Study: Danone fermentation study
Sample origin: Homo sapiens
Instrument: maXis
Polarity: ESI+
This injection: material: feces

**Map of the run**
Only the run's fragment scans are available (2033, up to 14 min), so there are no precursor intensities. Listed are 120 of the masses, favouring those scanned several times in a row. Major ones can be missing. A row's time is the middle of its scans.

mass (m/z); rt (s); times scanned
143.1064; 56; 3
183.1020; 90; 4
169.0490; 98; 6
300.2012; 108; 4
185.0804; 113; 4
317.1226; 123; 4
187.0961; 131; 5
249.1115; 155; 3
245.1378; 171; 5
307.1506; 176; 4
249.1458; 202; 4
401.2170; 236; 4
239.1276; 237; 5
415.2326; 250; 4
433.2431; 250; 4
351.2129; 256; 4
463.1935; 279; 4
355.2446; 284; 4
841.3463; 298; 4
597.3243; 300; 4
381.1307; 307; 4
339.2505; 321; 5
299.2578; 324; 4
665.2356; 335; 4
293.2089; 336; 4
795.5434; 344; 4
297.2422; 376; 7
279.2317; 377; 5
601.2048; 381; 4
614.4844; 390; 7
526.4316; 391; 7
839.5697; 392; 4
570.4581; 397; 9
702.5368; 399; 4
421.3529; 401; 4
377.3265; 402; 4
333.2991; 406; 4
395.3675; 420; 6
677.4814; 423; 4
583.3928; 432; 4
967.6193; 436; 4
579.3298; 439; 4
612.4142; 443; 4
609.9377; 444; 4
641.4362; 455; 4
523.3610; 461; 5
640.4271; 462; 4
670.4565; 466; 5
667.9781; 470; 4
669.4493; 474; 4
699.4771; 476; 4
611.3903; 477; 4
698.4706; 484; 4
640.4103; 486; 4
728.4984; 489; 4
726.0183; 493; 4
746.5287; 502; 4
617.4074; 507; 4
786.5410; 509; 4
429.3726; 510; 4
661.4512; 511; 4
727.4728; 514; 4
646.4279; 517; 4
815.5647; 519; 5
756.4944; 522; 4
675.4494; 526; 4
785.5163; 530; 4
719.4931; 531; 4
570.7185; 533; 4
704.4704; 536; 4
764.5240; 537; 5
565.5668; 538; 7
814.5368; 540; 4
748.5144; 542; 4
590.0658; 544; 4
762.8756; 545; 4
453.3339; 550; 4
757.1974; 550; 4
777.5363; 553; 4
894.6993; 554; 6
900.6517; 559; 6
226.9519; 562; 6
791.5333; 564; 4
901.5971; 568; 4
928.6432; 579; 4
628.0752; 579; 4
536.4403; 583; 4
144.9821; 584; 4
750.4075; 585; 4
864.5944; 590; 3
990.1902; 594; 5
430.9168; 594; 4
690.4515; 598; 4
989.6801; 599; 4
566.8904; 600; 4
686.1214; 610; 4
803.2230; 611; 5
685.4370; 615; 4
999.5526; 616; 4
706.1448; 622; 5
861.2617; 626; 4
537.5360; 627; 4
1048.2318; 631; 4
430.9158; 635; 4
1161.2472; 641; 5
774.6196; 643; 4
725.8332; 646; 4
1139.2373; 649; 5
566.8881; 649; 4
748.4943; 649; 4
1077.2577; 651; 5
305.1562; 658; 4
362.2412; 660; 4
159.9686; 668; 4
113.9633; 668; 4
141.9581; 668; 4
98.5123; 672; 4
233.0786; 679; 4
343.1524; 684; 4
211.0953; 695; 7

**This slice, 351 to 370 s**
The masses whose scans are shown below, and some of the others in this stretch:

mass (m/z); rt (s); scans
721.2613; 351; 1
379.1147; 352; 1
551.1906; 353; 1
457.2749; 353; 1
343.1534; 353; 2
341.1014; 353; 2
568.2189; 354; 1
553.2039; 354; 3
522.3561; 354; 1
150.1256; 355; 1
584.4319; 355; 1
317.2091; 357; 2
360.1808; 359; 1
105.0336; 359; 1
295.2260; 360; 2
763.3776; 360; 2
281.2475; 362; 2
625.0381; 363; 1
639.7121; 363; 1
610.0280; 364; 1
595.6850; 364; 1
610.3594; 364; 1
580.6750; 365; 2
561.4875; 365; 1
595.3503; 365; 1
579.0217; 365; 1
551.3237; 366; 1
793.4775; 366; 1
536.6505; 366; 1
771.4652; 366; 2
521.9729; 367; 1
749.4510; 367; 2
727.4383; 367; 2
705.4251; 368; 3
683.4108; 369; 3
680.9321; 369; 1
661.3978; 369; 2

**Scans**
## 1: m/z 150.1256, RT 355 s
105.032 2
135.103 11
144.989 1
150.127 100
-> Ion formula probably C10H16N+. (p = 0.87).
Peak assignments:
135.103 = C9H13N+•
150.127 = C10H16N+ (precursor)

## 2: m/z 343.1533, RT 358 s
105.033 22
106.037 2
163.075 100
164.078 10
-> [M+H]+ of C20H22O5; probably Di(propylene glycol) dibenzoate, CC(COCC(C)OC(=O)c1ccccc1)OC(=O)c1ccccc1 or a near isomer. (p = 0.84). Likely class: Benzene and substituted derivatives.
Peak assignments:
105.033 = C7H5O+
163.075 = C10H11O2+ (loss of C10H12O3)
Candidates for C20H22O5 [M+H]+, with the chance of each:
Di(propylene glycol) dibenzoate, CC(COCC(C)OC(=O)c1ccccc1)OC(=O)c1ccccc1 0.34
2-(2-benzoyloxypropoxy)propyl benzoate, CC(COC(=O)c1ccccc1)OCC(C)OC(=O)c1ccccc1 0.11
3-(3-benzoyloxypropoxy)propyl benzoate, O=C(OCCCOCCCOC(=O)c1ccccc1)c1ccccc1 0.10
2-(1-benzoyloxypropan-2-yloxy)propyl benzoate, CC(COC(=O)c1ccccc1)OC(C)COC(=O)c1ccccc1 0.09
something else 0.36

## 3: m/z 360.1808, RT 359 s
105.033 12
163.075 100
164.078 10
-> [M+NH4]+ of C20H22O5; best candidate, uncertain: Di(propylene glycol) dibenzoate, CC(COCC(C)OC(=O)c1ccccc1)OC(=O)c1ccccc1. (p = 0.51).
Peak assignments:
105.033 = C7H5O+
163.075 = C10H11O2+ (loss of C10H15NO3)
Candidates for C20H22O5 [M+NH4]+, with the chance of each:
Di(propylene glycol) dibenzoate, CC(COCC(C)OC(=O)c1ccccc1)OC(=O)c1ccccc1 0.51
2-(2-benzoyloxypropoxy)propyl benzoate, CC(COC(=O)c1ccccc1)OCC(C)OC(=O)c1ccccc1 0.14
2-(1-benzoyloxypropan-2-yloxy)propyl benzoate, CC(COC(=O)c1ccccc1)OC(C)COC(=O)c1ccccc1 0.06
3-(3-benzoyloxypropoxy)propyl benzoate, O=C(OCCCOCCCOC(=O)c1ccccc1)c1ccccc1 0.04
something else 0.25

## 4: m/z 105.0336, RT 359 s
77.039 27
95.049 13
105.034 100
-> Likely formula C7H4O ([M+H]+, ion C7H5O+). A better scan would help confirm this. (p = 0.73).
Peak assignments:
77.039 = C6H5+ (loss of CO)
105.034 = C7H5O+ (precursor)

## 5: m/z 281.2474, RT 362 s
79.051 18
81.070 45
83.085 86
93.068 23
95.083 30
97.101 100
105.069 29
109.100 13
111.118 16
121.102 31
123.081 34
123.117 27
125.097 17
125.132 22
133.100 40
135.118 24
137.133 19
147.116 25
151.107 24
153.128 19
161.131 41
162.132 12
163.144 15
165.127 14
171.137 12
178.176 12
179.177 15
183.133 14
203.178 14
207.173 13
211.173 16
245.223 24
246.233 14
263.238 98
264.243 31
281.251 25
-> Likely formula C18H32O2 ([M+H]+, ion C18H33O2+). (p = 0.79).
Peak assignments:
81.070 = C6H9+
83.085 = C6H11+ (loss of C12H22O2)
97.101 = C7H13+ (loss of C11H20O2)
105.069 = C8H9+
111.118 = C8H15+ (loss of C10H18O2)
121.102 = C9H13+ (loss of C9H20O2)
123.081 = C8H11O+ (loss of C10H22O)
123.117 = C9H15+ (loss of C9H18O2)
125.132 = C9H17+ (loss of C9H16O2)
135.118 = C10H15+ (loss of C8H18O2)
137.133 = C10H17+ (loss of C8H16O2)
147.116 = C11H15+
165.127 = C11H17O+ (loss of C7H16O)
246.233 = C18H30+•
263.238 = C18H31O+ (loss of H2O)

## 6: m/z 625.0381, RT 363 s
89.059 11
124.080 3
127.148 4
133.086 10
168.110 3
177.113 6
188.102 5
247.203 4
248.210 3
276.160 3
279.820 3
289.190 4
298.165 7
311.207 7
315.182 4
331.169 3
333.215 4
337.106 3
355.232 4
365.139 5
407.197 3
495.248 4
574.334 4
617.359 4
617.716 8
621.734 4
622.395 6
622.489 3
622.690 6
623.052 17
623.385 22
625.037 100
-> Fragments with one fitting formula: 127.148 C9H19+, 89.059 C4H9O2+. Possible markers: 89.059 (polyethylene glycol unit). Formula: undetermined. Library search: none.

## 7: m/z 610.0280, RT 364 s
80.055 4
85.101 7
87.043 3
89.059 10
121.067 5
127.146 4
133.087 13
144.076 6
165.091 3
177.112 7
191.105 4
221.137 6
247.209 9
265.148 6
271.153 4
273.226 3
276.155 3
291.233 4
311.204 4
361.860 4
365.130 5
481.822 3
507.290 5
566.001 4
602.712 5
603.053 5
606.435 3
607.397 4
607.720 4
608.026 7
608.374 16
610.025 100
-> Fragments with one fitting formula: 165.091 C10H13O2+, 144.076 C5H10N3O2+, 89.059 C4H9O2+, 87.043 C4H7O2+, 85.101 C6H13+. Possible markers: 89.059 (polyethylene glycol unit). Formula: undetermined. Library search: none.

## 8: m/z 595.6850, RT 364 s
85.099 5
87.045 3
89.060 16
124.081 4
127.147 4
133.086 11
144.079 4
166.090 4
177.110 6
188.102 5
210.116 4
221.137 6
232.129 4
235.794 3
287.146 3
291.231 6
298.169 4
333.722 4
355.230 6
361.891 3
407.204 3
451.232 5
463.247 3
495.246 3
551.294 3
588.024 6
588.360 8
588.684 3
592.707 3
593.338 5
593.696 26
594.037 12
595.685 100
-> Fragments with one fitting formula: 133.086 C6H13O3+, 89.060 C4H9O2+, 87.045 C4H7O2+. Possible markers: 133.086 (polyethylene glycol unit), 89.060 (polyethylene glycol unit). Formula: undetermined. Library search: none.

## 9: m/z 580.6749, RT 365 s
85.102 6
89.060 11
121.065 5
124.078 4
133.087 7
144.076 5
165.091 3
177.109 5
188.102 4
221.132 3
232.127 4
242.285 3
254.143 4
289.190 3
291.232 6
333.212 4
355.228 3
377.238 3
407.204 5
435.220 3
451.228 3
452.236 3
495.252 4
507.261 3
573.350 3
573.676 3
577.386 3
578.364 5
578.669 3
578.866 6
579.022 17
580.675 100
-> Fragments with one fitting formula: 144.076 C5H10N3O2+, 121.065 C8H9O+, 89.060 C4H9O2+. Possible markers: 89.060 (polyethylene glycol unit). Formula: undetermined. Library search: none.

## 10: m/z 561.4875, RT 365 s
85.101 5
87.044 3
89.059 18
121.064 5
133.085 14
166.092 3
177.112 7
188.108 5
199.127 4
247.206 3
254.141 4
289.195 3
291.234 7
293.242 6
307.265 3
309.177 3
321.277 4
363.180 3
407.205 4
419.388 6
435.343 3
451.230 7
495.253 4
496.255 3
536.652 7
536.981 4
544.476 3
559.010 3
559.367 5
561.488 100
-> Ion formula probably C36H65O4+. A better scan would help confirm this.

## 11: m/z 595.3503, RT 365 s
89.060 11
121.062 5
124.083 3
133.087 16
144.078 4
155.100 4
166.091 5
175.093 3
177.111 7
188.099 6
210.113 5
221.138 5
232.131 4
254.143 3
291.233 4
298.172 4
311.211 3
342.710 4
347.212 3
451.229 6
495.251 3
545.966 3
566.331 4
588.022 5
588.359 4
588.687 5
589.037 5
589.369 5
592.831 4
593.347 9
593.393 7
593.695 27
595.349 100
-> Fragments with one fitting formula: 133.087 C6H13O3+, 89.060 C4H9O2+. Possible markers: 133.087 (polyethylene glycol unit), 89.060 (polyethylene glycol unit). Formula: undetermined. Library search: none.

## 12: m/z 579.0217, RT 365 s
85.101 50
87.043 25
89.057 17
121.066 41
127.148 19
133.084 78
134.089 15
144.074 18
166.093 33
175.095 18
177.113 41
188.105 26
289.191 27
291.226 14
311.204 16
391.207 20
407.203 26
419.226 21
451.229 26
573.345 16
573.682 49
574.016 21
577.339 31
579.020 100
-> Fragments with one fitting formula: 127.148 C9H19+, 121.066 C8H9O+, 87.043 C4H7O2+, 85.101 C6H13+. Formula: undetermined. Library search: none.

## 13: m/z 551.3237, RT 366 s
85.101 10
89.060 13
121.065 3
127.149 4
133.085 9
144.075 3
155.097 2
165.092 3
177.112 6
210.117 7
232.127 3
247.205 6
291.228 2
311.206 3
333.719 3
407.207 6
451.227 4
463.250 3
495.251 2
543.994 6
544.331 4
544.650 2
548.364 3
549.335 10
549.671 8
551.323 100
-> Fragments with one fitting formula: 165.092 C10H13O2+, 89.060 C4H9O2+, 85.101 C6H13+. Possible markers: 89.060 (polyethylene glycol unit). Formula: undetermined. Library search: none.

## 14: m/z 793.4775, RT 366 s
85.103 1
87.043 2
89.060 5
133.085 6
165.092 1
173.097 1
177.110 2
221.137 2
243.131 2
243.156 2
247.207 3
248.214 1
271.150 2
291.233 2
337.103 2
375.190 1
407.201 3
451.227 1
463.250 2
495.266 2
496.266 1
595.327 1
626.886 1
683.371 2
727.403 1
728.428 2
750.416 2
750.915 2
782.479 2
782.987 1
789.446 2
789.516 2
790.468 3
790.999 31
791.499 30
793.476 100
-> Fragments with one fitting formula: 89.060 C4H9O2+, 87.043 C4H7O2+. Possible markers: 89.060 (polyethylene glycol unit). Formula: undetermined. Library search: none.

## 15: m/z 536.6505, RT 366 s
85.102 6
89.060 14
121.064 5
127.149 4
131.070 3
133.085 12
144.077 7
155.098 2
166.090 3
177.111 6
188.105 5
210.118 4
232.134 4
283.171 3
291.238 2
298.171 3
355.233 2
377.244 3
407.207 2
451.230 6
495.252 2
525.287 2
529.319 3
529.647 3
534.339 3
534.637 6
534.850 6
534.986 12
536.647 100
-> Fragments with one fitting formula: 89.060 C4H9O2+, 85.102 C6H13+. Possible markers: 89.060 (polyethylene glycol unit). Formula: undetermined. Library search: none.

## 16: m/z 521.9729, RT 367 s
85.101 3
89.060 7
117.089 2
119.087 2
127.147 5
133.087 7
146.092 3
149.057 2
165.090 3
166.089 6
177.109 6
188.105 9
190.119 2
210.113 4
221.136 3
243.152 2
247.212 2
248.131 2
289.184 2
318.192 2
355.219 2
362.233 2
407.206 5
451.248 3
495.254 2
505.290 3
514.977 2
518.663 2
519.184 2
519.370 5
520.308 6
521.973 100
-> Fragments with one fitting formula: 146.092 C5H12N3O2+, 127.147 C9H19+, 89.060 C4H9O2+, 85.101 C6H13+. Possible markers: 89.060 (polyethylene glycol unit). Formula: undetermined. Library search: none.

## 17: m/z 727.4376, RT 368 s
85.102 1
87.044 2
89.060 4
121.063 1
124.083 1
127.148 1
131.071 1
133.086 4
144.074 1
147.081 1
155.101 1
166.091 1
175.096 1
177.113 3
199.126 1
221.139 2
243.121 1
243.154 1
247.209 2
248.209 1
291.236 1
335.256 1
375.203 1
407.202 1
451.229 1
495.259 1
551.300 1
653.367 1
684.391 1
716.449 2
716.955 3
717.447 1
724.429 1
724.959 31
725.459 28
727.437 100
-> Fragments with one fitting formula: 133.086 C6H13O3+, 89.060 C4H9O2+, 87.044 C4H7O2+. Formula: undetermined. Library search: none.

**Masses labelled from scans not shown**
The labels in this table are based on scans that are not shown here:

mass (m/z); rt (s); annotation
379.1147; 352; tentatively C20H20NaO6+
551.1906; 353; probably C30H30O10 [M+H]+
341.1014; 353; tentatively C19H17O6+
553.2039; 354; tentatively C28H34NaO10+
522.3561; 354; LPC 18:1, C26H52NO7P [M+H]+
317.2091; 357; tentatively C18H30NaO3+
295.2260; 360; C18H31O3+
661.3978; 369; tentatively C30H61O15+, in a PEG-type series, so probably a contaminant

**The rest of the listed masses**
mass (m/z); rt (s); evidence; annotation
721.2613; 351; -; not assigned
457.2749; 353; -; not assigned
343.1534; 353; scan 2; likely Di(propylene glycol) dibenzoate or an isomer, C20H22O5 [M+H]+, usually a lab contaminant
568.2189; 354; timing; probably [M+NH4]+ of the molecule that gives 551.1906 (C30H30O10)
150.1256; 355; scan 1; tentatively C10H16N+
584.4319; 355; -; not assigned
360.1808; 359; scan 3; tentatively Di(propylene glycol) dibenzoate, C20H22O5 [M+NH4]+, usually a lab contaminant
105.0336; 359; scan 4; probably C7H4O [M+H]+
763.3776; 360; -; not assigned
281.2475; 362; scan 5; probably C18H32O2 [M+H]+
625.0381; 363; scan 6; not assigned
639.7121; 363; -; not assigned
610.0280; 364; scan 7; not assigned
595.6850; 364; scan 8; not assigned
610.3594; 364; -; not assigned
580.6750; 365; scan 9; not assigned
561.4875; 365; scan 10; tentatively C36H65O4+
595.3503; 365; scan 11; not assigned
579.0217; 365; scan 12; not assigned
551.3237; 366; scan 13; not assigned
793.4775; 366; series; probably a PEG-type polymer or detergent, in a series 44.026 Da apart in neutral mass
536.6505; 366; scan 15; not assigned
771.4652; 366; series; probably a PEG-type polymer or detergent, in a series 44.026 Da apart in neutral mass
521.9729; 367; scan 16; not assigned
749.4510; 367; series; probably a PEG-type polymer or detergent, in a series 44.026 Da apart in neutral mass
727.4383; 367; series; probably a PEG-type polymer or detergent, in a series 44.026 Da apart in neutral mass
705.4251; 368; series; probably a PEG-type polymer or detergent, in a series 44.026 Da apart in neutral mass
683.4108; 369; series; probably a PEG-type polymer or detergent, in a series 44.026 Da apart in neutral mass
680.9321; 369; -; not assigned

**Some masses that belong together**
- At 353 s, 2 masses probably come from one molecule, C30H30O10: 551.1906 [M+H]+ and 568.2189 [M+NH4]+.